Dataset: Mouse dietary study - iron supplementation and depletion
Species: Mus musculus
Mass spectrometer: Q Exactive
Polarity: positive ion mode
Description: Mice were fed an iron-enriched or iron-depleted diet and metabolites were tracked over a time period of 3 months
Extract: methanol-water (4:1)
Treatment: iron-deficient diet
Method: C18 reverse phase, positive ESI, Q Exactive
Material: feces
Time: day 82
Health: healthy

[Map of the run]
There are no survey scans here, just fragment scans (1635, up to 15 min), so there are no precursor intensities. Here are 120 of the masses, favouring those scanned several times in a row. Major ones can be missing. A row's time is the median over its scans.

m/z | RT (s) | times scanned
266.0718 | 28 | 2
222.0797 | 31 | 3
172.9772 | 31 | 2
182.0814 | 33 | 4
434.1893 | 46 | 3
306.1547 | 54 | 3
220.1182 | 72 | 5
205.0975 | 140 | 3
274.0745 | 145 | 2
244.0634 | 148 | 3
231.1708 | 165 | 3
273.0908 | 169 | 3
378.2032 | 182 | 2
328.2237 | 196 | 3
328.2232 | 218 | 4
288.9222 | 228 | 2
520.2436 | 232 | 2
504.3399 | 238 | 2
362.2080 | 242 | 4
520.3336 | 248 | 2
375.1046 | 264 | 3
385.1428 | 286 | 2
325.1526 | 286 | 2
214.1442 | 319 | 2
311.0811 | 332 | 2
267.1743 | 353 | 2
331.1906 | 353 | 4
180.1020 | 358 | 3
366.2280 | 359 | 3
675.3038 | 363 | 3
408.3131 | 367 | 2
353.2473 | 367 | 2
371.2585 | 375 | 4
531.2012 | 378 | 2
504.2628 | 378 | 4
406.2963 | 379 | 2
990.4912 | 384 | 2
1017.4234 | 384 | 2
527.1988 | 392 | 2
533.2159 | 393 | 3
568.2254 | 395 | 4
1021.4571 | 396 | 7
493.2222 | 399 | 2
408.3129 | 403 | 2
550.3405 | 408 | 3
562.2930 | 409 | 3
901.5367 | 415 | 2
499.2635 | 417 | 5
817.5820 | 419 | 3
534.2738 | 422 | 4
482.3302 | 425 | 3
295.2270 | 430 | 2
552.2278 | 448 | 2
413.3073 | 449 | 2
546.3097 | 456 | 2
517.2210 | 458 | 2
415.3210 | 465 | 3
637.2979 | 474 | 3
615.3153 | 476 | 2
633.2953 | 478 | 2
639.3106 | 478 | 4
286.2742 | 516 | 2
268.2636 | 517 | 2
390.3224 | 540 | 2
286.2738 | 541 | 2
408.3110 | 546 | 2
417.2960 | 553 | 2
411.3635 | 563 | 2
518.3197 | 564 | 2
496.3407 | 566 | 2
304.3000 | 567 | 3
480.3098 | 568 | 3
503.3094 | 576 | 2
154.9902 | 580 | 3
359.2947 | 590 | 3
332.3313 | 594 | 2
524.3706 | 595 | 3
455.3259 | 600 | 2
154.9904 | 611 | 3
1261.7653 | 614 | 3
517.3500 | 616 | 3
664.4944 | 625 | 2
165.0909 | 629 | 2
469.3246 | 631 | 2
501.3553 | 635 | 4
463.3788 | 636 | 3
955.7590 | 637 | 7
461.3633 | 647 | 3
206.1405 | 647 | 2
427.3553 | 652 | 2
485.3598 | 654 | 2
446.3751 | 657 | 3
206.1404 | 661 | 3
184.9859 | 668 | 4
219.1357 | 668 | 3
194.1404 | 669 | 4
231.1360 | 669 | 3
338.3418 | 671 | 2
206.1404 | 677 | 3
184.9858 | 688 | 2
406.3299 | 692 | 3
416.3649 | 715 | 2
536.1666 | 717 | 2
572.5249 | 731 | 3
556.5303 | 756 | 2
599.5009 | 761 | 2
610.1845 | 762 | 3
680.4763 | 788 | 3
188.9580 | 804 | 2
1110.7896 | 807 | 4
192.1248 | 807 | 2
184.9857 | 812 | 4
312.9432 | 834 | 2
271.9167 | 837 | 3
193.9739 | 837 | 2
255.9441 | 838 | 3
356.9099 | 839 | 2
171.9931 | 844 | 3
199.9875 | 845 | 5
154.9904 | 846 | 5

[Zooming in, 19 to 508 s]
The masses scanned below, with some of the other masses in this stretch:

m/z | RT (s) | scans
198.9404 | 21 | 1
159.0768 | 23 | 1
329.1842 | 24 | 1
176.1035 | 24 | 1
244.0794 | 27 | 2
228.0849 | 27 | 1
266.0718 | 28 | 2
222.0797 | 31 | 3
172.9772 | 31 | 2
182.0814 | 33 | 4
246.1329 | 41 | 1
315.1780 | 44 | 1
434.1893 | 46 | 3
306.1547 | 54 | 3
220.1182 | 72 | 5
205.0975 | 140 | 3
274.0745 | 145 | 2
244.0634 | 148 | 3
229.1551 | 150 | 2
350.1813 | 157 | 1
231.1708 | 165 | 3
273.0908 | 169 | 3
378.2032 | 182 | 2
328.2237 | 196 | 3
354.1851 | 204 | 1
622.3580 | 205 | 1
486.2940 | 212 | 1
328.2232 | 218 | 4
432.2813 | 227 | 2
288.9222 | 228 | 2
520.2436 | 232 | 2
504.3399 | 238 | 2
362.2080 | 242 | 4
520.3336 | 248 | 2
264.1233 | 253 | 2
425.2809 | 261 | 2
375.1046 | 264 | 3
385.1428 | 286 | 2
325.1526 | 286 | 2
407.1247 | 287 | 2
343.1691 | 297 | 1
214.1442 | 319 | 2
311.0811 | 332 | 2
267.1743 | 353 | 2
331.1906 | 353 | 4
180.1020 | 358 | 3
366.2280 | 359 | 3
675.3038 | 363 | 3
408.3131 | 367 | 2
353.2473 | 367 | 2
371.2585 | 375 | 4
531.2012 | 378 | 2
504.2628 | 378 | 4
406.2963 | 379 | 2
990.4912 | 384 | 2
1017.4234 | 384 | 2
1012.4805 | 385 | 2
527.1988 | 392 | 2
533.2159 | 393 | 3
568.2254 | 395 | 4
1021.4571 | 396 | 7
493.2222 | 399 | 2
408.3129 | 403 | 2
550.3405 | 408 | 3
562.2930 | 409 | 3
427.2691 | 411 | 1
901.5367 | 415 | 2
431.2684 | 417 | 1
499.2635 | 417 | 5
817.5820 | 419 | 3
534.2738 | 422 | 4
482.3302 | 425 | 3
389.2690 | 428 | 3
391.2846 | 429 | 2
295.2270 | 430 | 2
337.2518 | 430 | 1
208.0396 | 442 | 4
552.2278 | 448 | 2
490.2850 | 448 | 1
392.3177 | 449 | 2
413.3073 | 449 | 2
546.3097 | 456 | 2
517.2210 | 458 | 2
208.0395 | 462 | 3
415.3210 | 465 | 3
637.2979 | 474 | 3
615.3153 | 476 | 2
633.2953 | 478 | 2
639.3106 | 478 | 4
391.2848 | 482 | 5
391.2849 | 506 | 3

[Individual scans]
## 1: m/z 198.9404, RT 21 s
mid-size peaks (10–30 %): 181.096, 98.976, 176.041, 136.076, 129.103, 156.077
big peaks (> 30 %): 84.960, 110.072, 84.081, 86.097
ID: No formula scored well. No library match.

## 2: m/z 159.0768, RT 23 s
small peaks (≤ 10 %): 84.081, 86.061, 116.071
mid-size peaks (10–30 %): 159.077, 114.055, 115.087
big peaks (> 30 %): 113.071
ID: Ion formula C6H11N2O3+; adduct and structure open. Estimated probability 1.00. Likely class: Carboxylic acids and derivatives.
Annotated peaks:
84.081: C5H10N+ (loss of CHNO3)
86.061: C4H8NO+ (loss of C2H3NO2)
113.071: C5H9N2O+ (loss of CH2O2)
114.055: C5H8NO2+ (loss of CH3NO)
115.087: C5H11N2O+ (loss of CO2)
116.071: C5H10NO2+ (loss of HNCO)
159.077: C6H11N2O3+ (precursor)

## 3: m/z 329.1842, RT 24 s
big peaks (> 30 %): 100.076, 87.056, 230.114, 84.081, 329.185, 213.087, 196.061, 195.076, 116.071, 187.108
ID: Ion C14H25N4O5+, likely [M+H]+ of C14H24N4O5; structure open. Estimated probability 0.97.
Annotated peaks:
84.081: C5H10N+
87.056: C3H7N2O+
100.076: C5H10NO+
116.071: C5H10NO2+
187.108: C8H15N2O3+
195.076: C9H11N2O3+
196.061: C9H10NO4+
213.087: C9H13N2O4+
230.114: C9H16N3O4+ (loss of C5H9NO)
329.185: C14H25N4O5+ (precursor)
Structure candidates for C14H24N4O5 [M+H]+, most likely first:
Val-Asn-Pro, CC(C)C(N)C(=O)NC(CC(N)=O)C(=O)N1CCCC1C(=O)O: 0.15
NCCCCC(=O)NC(CC(N)=O)C(=O)N1CCCC1C(=O)O (in silico): 0.08
none of these: 0.77

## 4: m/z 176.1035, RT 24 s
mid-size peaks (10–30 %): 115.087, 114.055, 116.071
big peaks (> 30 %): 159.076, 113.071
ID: Neutral formula C6H13N3O3 ([M+H]+); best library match Citrulline, SMILES C(=O)(O)C(N)CCCNC(=N)O. Stereochemistry is not determined.
Annotated peaks:
113.071: C5H9N2O+ (loss of CH5NO2)
114.055: C5H8NO2+ (loss of CH6N2O)
115.087: C5H11N2O+ (loss of CH3NO2)
116.071: C5H10NO2+ from *CCCC(N)C(=O)O
159.076: C6H11N2O3+ (loss of NH3)

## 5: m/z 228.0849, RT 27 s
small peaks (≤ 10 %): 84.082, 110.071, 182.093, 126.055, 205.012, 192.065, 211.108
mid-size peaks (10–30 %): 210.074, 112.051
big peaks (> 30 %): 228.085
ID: Ion C8H15NNaO5+, likely [M+Na]+ of C8H15NO5; structure open. Estimated probability 0.93.
Annotated peaks:
84.082: C5H10N+
126.055: C6H8NO2+
210.074: C8H13NNaO4+ (loss of H2O)
228.085: C8H15NNaO5+ (precursor)

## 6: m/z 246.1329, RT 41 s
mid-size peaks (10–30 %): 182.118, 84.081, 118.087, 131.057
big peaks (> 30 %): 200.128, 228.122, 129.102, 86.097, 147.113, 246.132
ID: Ion C11H20NO5+, likely [M+H]+ of C11H19NO5; structure open. Estimated probability 0.79. Likely class: Carboxylic acids and derivatives.
Annotated peaks:
84.081: C5H10N+
86.097: C5H12N+
118.087: C5H12NO2+
182.118: C10H16NO2+ (loss of CH2O2 + H2O)
200.128: C10H18NO3+ (loss of CH2O2)
246.132: C11H20NO5+ (precursor)

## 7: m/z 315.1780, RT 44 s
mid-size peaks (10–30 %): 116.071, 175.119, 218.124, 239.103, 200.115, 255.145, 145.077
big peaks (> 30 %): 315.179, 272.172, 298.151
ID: Ion C12H23N6O4+, likely [M+H]+ of C12H22N6O4; structure open. Estimated probability 0.95. Likely class: Polypeptides.
Annotated peaks:
116.071: C5H10NO2+
145.077: C9H9N2+
175.119: C6H15N4O2+
200.115: C7H14N5O2+
255.145: C11H19N4O3+ (loss of CH4N2O)
272.172: C11H22N5O3+ (loss of HNCO)
298.151: C12H20N5O4+ (loss of NH3)
315.179: C12H23N6O4+ (precursor)

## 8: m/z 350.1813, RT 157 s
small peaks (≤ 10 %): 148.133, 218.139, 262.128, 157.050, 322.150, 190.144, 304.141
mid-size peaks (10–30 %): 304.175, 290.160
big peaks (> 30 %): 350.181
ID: Ion formula C15H28NO8+; adduct and structure open. Estimated probability 0.90.
Annotated peaks:
148.133: C7H18NO2+
157.050: C7H9O4+
190.144: C9H20NO3+
218.139: C10H20NO4+
262.128: C11H20NO6+ (loss of C4H8O2)
290.160: C13H24NO6+ (loss of C2H4O2)
304.141: C13H22NO7+ (loss of C2H6O)
304.175: C14H26NO6+ (loss of CH2O2)
322.150: C13H24NO8+ (loss of C2H4)
350.181: C15H28NO8+ (precursor)

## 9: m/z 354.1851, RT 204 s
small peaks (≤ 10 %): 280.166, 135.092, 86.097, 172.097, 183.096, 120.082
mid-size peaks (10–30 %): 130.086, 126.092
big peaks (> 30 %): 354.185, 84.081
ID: Ion formula C17H28N3O3S+; adduct and structure open. Estimated probability 0.94.
Annotated peaks:
84.081: C5H10N+
86.097: C5H12N+
120.082: C8H10N+
126.092: C7H12NO+
130.086: C6H12NO2+
135.092: C8H11N2+
172.097: C8H14NO3+
183.096: C9H15N2S+
280.166: C14H22N3O3+ (loss of C3H6S)
354.185: C17H28N3O3S+ (precursor)

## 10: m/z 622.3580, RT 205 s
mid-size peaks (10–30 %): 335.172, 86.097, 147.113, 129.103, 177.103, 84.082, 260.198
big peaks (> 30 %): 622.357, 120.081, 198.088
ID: Ion C29H48N7O8+, likely [M+H]+ of C29H47N7O8; structure open. Estimated probability 0.96.
Annotated peaks:
84.082: C5H10N+
86.097: C5H12N+
120.081: C8H10N+
129.103: C6H13N2O+
147.113: C6H15N2O2+
177.103: C10H13N2O+
198.088: C8H12N3O3+
260.198: C12H26N3O3+
622.357: C29H48N7O8+ (precursor)
Structure candidates for C29H47N7O8 [M+H]+, most likely first:
CC(C)CC(NC(=O)C(Cc1ccccc1)NC(=O)CNC(=O)C(CO)NC(=O)C(C)N)C(=O)NC(CCCCN)C(=O)O (in silico): 0.11
none of these: 0.89

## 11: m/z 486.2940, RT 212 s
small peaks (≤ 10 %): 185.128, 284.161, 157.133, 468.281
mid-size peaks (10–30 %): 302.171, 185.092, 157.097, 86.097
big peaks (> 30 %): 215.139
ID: Ion C22H40N5O7+, likely [M+H]+ of C22H39N5O7; structure open. Estimated probability 0.97.
Annotated peaks:
86.097: C5H12N+
157.097: C7H13N2O2+
157.133: C8H17N2O+
185.092: C8H13N2O3+
185.128: C9H17N2O2+
215.139: C10H19N2O3+
284.161: C13H22N3O4+
302.171: C13H24N3O5+
468.281: C22H38N5O6+ (loss of H2O)
Structure candidates for C22H39N5O7 [M+H]+, most likely first:
CC(C)CC(NC(=O)C(C)N)C(=O)NC(CO)C(=O)N1CCCC1C(=O)NC(C(=O)O)C(C)C (in silico): 0.06
CC(C)CC(N)C(=O)NC(C)C(=O)NC(CO)C(=O)N1CCCC1C(=O)NC(C(=O)O)C(C)C (in silico): 0.06
none of these: 0.88

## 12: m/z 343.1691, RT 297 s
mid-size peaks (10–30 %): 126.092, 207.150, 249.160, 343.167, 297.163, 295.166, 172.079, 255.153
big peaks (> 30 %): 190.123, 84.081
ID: Tentative composition C16H27N2O4S+. Estimated probability 0.76.
Annotated peaks:
84.081: C5H10N+
126.092: C7H12NO+
172.079: C8H14NOS+
190.123: C12H16NO+
207.150: C12H19N2O+
249.160: C14H21N2O2+ (loss of C2H6O2S)
255.153: C13H23N2OS+ (loss of C3H4O3)
295.166: C15H23N2O4+ (loss of CH4S)
297.163: C15H25N2O2S+ (loss of CH2O2)
343.167: C16H27N2O4S+ (precursor)

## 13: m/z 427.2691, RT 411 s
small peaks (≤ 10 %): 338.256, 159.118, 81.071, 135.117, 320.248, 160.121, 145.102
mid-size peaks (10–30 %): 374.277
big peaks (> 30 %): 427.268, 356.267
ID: By mass alone: 159.118 C12H15+, 145.102 C11H13+, 135.117 C10H15+. No formula scored well. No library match.

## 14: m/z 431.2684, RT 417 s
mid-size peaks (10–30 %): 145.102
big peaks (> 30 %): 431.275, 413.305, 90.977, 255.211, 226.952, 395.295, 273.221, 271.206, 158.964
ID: By mass alone: 145.102 C11H13+. No formula scored well. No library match.

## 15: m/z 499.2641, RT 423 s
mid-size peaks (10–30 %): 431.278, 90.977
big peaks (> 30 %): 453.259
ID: Neutral losses: CH2O2 to 453.259. Ranked ion formulas (unconfirmed): C24H39N2O9+ 0.36. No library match.

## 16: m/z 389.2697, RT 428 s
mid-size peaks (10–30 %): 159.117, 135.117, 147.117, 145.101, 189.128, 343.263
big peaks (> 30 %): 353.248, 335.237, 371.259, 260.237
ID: Neutral losses: 3 H2O to 335.237. By mass alone: 159.117 C12H15+, 147.117 C11H15+, 145.101 C11H13+, 135.117 C10H15+. No formula scored well. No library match.

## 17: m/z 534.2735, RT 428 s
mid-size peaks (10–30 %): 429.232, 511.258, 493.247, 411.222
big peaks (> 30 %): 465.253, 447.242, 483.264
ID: Ranked ion formulas (unconfirmed): C25H44NO9S+ 0.64; C27H41N3O6P+ 0.10. The first would be C25H43NO9S as [M+H]+. Under C25H44NO9S+: peaks explained: 493.247 C23H41O9S+, 465.253 C22H41O8S+, 447.242 C22H39O7S+, 429.232 C22H37O6S+, 411.222 C22H35O5S+. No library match.

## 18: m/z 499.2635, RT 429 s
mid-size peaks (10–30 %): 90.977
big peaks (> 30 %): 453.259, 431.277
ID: Neutral losses: CH2O2 to 453.259. Ranked ion formulas (unconfirmed): C24H39N2O9+ 0.27. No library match.

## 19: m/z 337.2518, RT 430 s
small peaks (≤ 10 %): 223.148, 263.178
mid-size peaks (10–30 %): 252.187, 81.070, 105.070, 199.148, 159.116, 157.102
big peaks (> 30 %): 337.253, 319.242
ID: Ion formula C24H33O+; adduct and structure open. A better scan would help confirm this. Estimated probability 0.94.
Annotated peaks:
81.070: C6H9+
105.070: C8H9+
157.102: C12H13+
199.148: C15H19+
223.148: C17H19+
252.187: C19H24+•
319.242: C24H31+ (loss of H2O)
337.253: C24H33O+ (precursor)

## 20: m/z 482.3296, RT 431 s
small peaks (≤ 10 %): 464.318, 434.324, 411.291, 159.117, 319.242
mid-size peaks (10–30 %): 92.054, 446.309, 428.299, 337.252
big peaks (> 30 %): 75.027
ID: Tentatively CSCCNC(=O)CCC(C)C1CCC2C3C(O)C(O)C4CC(O)CCC4(C)C3CCC12C (C27H47NO4S, [M+H]+). Estimated probability 0.56. Likely class: Steroids and steroid derivatives.
Annotated peaks:
75.027: C3H7S+
92.054: C3H10NS+
159.117: C12H15+
319.242: C24H31+
337.252: C24H33O+
428.299: C27H42NOS+ (loss of 3 H2O)
446.309: C27H44NO2S+ (loss of 2 H2O)
Structure candidates for C27H47NO4S [M+H]+, most likely first:
CSCCNC(=O)CCC(C)C1CCC2C3C(O)C(O)C4CC(O)CCC4(C)C3CCC12C: 0.56
CSCCNC(=O)CCC(C)C1CCC2C3C(O)CC4CC(O)CCC4(C)C3CC(O)C12C: 0.17
none of these: 0.27

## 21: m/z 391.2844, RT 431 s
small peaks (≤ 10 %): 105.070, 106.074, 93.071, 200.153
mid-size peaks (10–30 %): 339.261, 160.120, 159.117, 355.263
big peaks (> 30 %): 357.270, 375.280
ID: Tentative composition C24H39O4+. Some main peaks are unassigned, so the spectrum may be mixed.

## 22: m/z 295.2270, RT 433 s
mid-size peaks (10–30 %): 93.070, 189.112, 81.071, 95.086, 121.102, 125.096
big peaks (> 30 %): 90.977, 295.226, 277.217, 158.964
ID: Ion C18H31O3+, likely [M+H]+ of C18H30O3; structure open.

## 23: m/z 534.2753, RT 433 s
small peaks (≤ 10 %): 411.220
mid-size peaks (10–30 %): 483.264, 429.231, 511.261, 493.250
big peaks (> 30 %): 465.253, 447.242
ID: No formula scored well. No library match.

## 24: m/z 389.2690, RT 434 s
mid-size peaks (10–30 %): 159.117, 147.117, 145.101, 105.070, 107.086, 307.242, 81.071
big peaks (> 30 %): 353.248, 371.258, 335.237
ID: Ion C24H37O4+, likely [M+H-2H2O]+ of C24H40O6; structure open. Estimated probability 0.82.
Annotated peaks:
81.071: C6H9+
105.070: C8H9+
107.086: C8H11+
145.101: C11H13+
147.117: C11H15+
159.117: C12H15+
307.242: C23H31+
335.237: C24H31O+ (loss of 3 H2O)
353.248: C24H33O2+ (loss of 2 H2O)
371.258: C24H35O3+ (loss of H2O)
Structure candidates, most likely first:
3beta,7alpha,12alpha-Trihydroxychol-5-en-24-oic Acid, CC(CCC(=O)O)C1CCC2C3C(O)C=C4CC(O)CCC4(C)C3CC(O)C12C as [M+H-H2O]+: 0.11
CC(CCC(=O)O)C1CCC2C3C(O)C(O)C4CC(O)CCC4(C)C3CC(O)C12C as [M+H-2H2O]+: 0.05
CC(CCC(=O)O)C1CCC2C3C(=O)C(O)C4CC(O)CCC4(C)C3CCC12C as [M+H-H2O]+: 0.04
none of these: 0.80

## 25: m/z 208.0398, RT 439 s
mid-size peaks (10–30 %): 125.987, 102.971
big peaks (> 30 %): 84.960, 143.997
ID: Likely calcium adduct ion: CaC7H10N3O2+. Estimated probability 0.80.

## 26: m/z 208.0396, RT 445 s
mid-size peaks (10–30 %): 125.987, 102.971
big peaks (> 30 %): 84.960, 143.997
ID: Likely calcium adduct ion: CaC7H10N3O2+. Estimated probability 0.80.

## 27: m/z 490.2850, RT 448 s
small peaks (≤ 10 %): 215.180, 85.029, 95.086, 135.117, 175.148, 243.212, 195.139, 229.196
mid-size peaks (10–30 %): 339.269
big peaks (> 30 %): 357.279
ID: Ion formula C24H44NO7S+; adduct and structure open.

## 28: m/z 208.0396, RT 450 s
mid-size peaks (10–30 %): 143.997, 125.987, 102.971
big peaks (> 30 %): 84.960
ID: Likely calcium adduct ion: CaC7H10N3O2+. Estimated probability 0.80.

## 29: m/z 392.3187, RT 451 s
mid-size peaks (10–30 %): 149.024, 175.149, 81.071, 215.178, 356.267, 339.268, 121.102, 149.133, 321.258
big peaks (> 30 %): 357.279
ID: By mass alone: 149.133 C11H17+, 121.102 C9H13+, 81.071 C6H9+. No formula scored well. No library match.

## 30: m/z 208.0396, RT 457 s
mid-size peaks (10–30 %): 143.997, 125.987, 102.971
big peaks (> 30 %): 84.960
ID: Likely calcium adduct ion: CaC7H10N3O2+. Estimated probability 0.80.

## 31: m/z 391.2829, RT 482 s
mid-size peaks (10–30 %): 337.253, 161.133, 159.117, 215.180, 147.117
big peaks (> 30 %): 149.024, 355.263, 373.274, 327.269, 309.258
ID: Ion formula C24H39O4+; adduct and structure open. Estimated probability 1.00. Likely class: Steroids and steroid derivatives.
Annotated peaks:
147.117: C11H15+
149.024: C8H5O3+
159.117: C12H15+
161.133: C12H17+
215.180: C16H23+
309.258: C23H33+
327.269: C23H35O+ (loss of CH2O2 + H2O)
337.253: C24H33O+ (loss of 3 H2O)
355.263: C24H35O2+ (loss of 2 H2O)
373.274: C24H37O3+ (loss of H2O)

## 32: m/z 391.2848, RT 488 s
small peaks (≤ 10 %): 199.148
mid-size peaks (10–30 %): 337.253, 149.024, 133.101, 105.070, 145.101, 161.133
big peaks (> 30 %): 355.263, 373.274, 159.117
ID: Ion C24H39O4+, likely [M+H]+ of C24H38O4; structure open. Estimated probability 0.81. Likely class: Steroids and steroid derivatives.
Annotated peaks:
105.070: C8H9+
133.101: C10H13+
145.101: C11H13+
149.024: C8H5O3+
159.117: C12H15+
161.133: C12H17+
199.148: C15H19+
337.253: C24H33O+ (loss of 3 H2O)
355.263: C24H35O2+ (loss of 2 H2O)
373.274: C24H37O3+ (loss of H2O)
Structure candidates for C24H38O4 [M+H]+, most likely first:
CC(CCC(=O)O)C1CCC2C3CC(=O)C4CC(O)CCC4(C)C3CCC12C: 0.09
3beta,7beta-Dihydroxychol-5-en-24-oic Acid, CC(CCC(=O)O)C1CCC2C3C(O)C=C4CC(O)CCC4(C)C3CCC12C: 0.05
none of these: 0.86

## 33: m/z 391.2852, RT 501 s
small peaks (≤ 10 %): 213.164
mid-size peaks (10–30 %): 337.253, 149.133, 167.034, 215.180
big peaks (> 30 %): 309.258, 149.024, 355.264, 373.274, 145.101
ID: Neutral formula C24H38O4 ([M+H]+); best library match 12-Ketolithocholic acid, SMILES C1CC(O)CC2CCC3C(CC(=O)C4(C)C(C(C)CCC(=O)O)CCC34)C12C.
Annotated peaks:
145.101: C11H13+
149.024: C8H5O3+
149.133: C11H17+
167.034: C8H7O4+
213.164: C16H21+
215.180: C16H23+
309.258: C23H33+
337.253: C24H33O+ (loss of 3 H2O)
355.264: C24H35O2+ (loss of 2 H2O)
373.274: C24H37O3+ (loss of H2O)

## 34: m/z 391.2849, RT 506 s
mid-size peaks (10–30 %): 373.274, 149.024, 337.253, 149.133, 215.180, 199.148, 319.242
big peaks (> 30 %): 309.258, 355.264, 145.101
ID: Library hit: 12-Ketolithocholic acid; C24H38O4; [M+H]+; CC(CCC(=O)O)C1CCC2C3CCC4CC(O)CCC4(C)C3CC(=O)C12C.
Annotated peaks:
145.101: C11H13+
149.133: C11H17+
199.148: C15H19+
215.180: C16H23+
309.258: C23H33+
319.242: C24H31+
337.253: C24H33O+ (loss of 3 H2O)
355.264: C24H35O2+ (loss of 2 H2O)
373.274: C24H37O3+ (loss of H2O)

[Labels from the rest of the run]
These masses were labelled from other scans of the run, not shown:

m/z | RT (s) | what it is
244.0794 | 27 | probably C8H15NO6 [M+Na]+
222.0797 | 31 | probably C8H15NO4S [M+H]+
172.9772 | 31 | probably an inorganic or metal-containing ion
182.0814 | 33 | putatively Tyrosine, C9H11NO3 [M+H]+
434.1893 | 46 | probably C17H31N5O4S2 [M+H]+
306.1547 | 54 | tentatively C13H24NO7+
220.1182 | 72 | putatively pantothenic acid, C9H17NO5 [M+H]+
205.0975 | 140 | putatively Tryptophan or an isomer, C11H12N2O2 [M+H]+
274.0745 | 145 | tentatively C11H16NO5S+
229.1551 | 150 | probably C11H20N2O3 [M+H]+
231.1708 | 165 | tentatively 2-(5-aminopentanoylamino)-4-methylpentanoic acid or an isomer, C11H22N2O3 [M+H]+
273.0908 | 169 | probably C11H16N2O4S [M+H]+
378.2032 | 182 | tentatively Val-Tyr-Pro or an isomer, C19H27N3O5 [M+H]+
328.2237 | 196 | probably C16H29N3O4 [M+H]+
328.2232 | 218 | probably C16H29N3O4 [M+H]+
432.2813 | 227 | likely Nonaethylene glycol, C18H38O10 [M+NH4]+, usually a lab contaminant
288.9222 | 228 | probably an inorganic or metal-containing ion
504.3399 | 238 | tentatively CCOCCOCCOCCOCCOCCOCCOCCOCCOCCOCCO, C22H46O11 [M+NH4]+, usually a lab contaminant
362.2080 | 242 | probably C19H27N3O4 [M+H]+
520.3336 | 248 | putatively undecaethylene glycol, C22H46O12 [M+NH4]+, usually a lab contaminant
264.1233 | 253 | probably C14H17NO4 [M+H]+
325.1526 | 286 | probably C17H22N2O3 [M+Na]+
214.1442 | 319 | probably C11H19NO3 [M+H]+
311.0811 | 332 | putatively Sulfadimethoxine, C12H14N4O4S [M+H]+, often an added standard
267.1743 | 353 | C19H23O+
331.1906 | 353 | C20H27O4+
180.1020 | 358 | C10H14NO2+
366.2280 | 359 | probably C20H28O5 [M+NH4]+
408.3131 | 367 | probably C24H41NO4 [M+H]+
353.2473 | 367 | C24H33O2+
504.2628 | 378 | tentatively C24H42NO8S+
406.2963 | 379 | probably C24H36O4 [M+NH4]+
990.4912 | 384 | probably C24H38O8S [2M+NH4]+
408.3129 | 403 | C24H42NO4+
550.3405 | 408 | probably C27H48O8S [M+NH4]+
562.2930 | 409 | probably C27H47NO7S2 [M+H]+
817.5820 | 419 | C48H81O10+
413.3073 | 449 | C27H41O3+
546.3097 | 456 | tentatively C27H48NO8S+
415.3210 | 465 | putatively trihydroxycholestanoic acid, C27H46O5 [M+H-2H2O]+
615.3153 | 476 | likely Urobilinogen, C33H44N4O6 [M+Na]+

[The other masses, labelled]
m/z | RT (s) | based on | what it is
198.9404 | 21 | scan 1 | unassigned
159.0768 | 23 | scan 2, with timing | probably [M+H-NH3]+ of the molecule that gives 176.1035 (putatively Citrulline)
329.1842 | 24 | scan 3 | probably C14H24N4O5 [M+H]+
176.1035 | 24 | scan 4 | putatively Citrulline, C6H13N3O3 [M+H]+
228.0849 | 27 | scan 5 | probably C8H15NO5 [M+Na]+
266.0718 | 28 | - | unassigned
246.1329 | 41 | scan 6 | probably C11H19NO5 [M+H]+
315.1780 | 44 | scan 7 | probably C12H22N6O4 [M+H]+
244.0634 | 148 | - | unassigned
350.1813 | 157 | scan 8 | C15H28NO8+
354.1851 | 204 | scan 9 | C17H28N3O3S+
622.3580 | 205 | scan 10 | probably C29H47N7O8 [M+H]+
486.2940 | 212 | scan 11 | probably C22H39N5O7 [M+H]+
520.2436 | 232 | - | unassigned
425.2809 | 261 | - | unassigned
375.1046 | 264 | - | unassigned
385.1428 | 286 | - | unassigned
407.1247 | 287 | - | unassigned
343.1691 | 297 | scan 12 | tentatively C16H27N2O4S+
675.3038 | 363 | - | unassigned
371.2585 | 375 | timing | probably [M+H-H2O]+ of the molecule that gives 406.2963 (C24H36O4)
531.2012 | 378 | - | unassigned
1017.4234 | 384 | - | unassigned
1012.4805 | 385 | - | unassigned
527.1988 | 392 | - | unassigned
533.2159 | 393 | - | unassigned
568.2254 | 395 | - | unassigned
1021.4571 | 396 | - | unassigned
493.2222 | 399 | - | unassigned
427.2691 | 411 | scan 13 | unassigned
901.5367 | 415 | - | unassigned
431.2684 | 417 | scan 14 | unassigned
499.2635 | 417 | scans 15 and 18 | unassigned
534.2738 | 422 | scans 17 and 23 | unassigned
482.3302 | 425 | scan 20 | tentatively CSCCNC(=O)CCC(C)C1CCC2C3C(O)C(O)C4CC(O)CCC4(C)C3CCC12C, C27H47NO4S [M+H]+
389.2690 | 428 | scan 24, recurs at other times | probably C24H40O6 [M+H-2H2O]+ (perhaps background, or a peak's tail)
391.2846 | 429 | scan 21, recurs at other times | tentatively C24H39O4+ (the spectrum may be mixed) (perhaps background, or a peak's tail)
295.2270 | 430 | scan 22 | probably C18H30O3 [M+H]+
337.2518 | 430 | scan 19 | probably C24H33O+
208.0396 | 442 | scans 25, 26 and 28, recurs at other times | probably a calcium adduct ion (perhaps background, or a peak's tail)
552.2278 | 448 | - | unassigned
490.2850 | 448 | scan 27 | probably C24H44NO7S+
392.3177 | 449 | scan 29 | unassigned
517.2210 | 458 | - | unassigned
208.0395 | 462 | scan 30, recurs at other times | probably a calcium adduct ion (perhaps background, or a peak's tail)
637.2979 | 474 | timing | probably [M+2Na-H]+ of the molecule that gives 615.3153 (likely Urobilinogen)
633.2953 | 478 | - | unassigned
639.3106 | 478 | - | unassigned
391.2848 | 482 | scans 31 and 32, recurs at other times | probably C24H38O4 [M+H]+ (perhaps background, or a peak's tail)
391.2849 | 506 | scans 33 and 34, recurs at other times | putatively 12-Ketolithocholic acid, C24H38O4 [M+H]+ (perhaps background, or a peak's tail)

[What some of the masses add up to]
- At 24 s, 2 masses probably come from one molecule, putatively Citrulline (C6H13N3O3): 176.1035 [M+H]+ and 159.0768 [M+H-NH3]+.
- At 379 s, 2 masses probably come from one molecule, C24H36O4: 406.2963 [M+NH4]+ and 371.2585 [M+H-H2O]+.
- At 476 s, 2 masses probably come from one molecule, likely Urobilinogen (C33H44N4O6): 615.3153 [M+Na]+ and 637.2979 [M+2Na-H]+.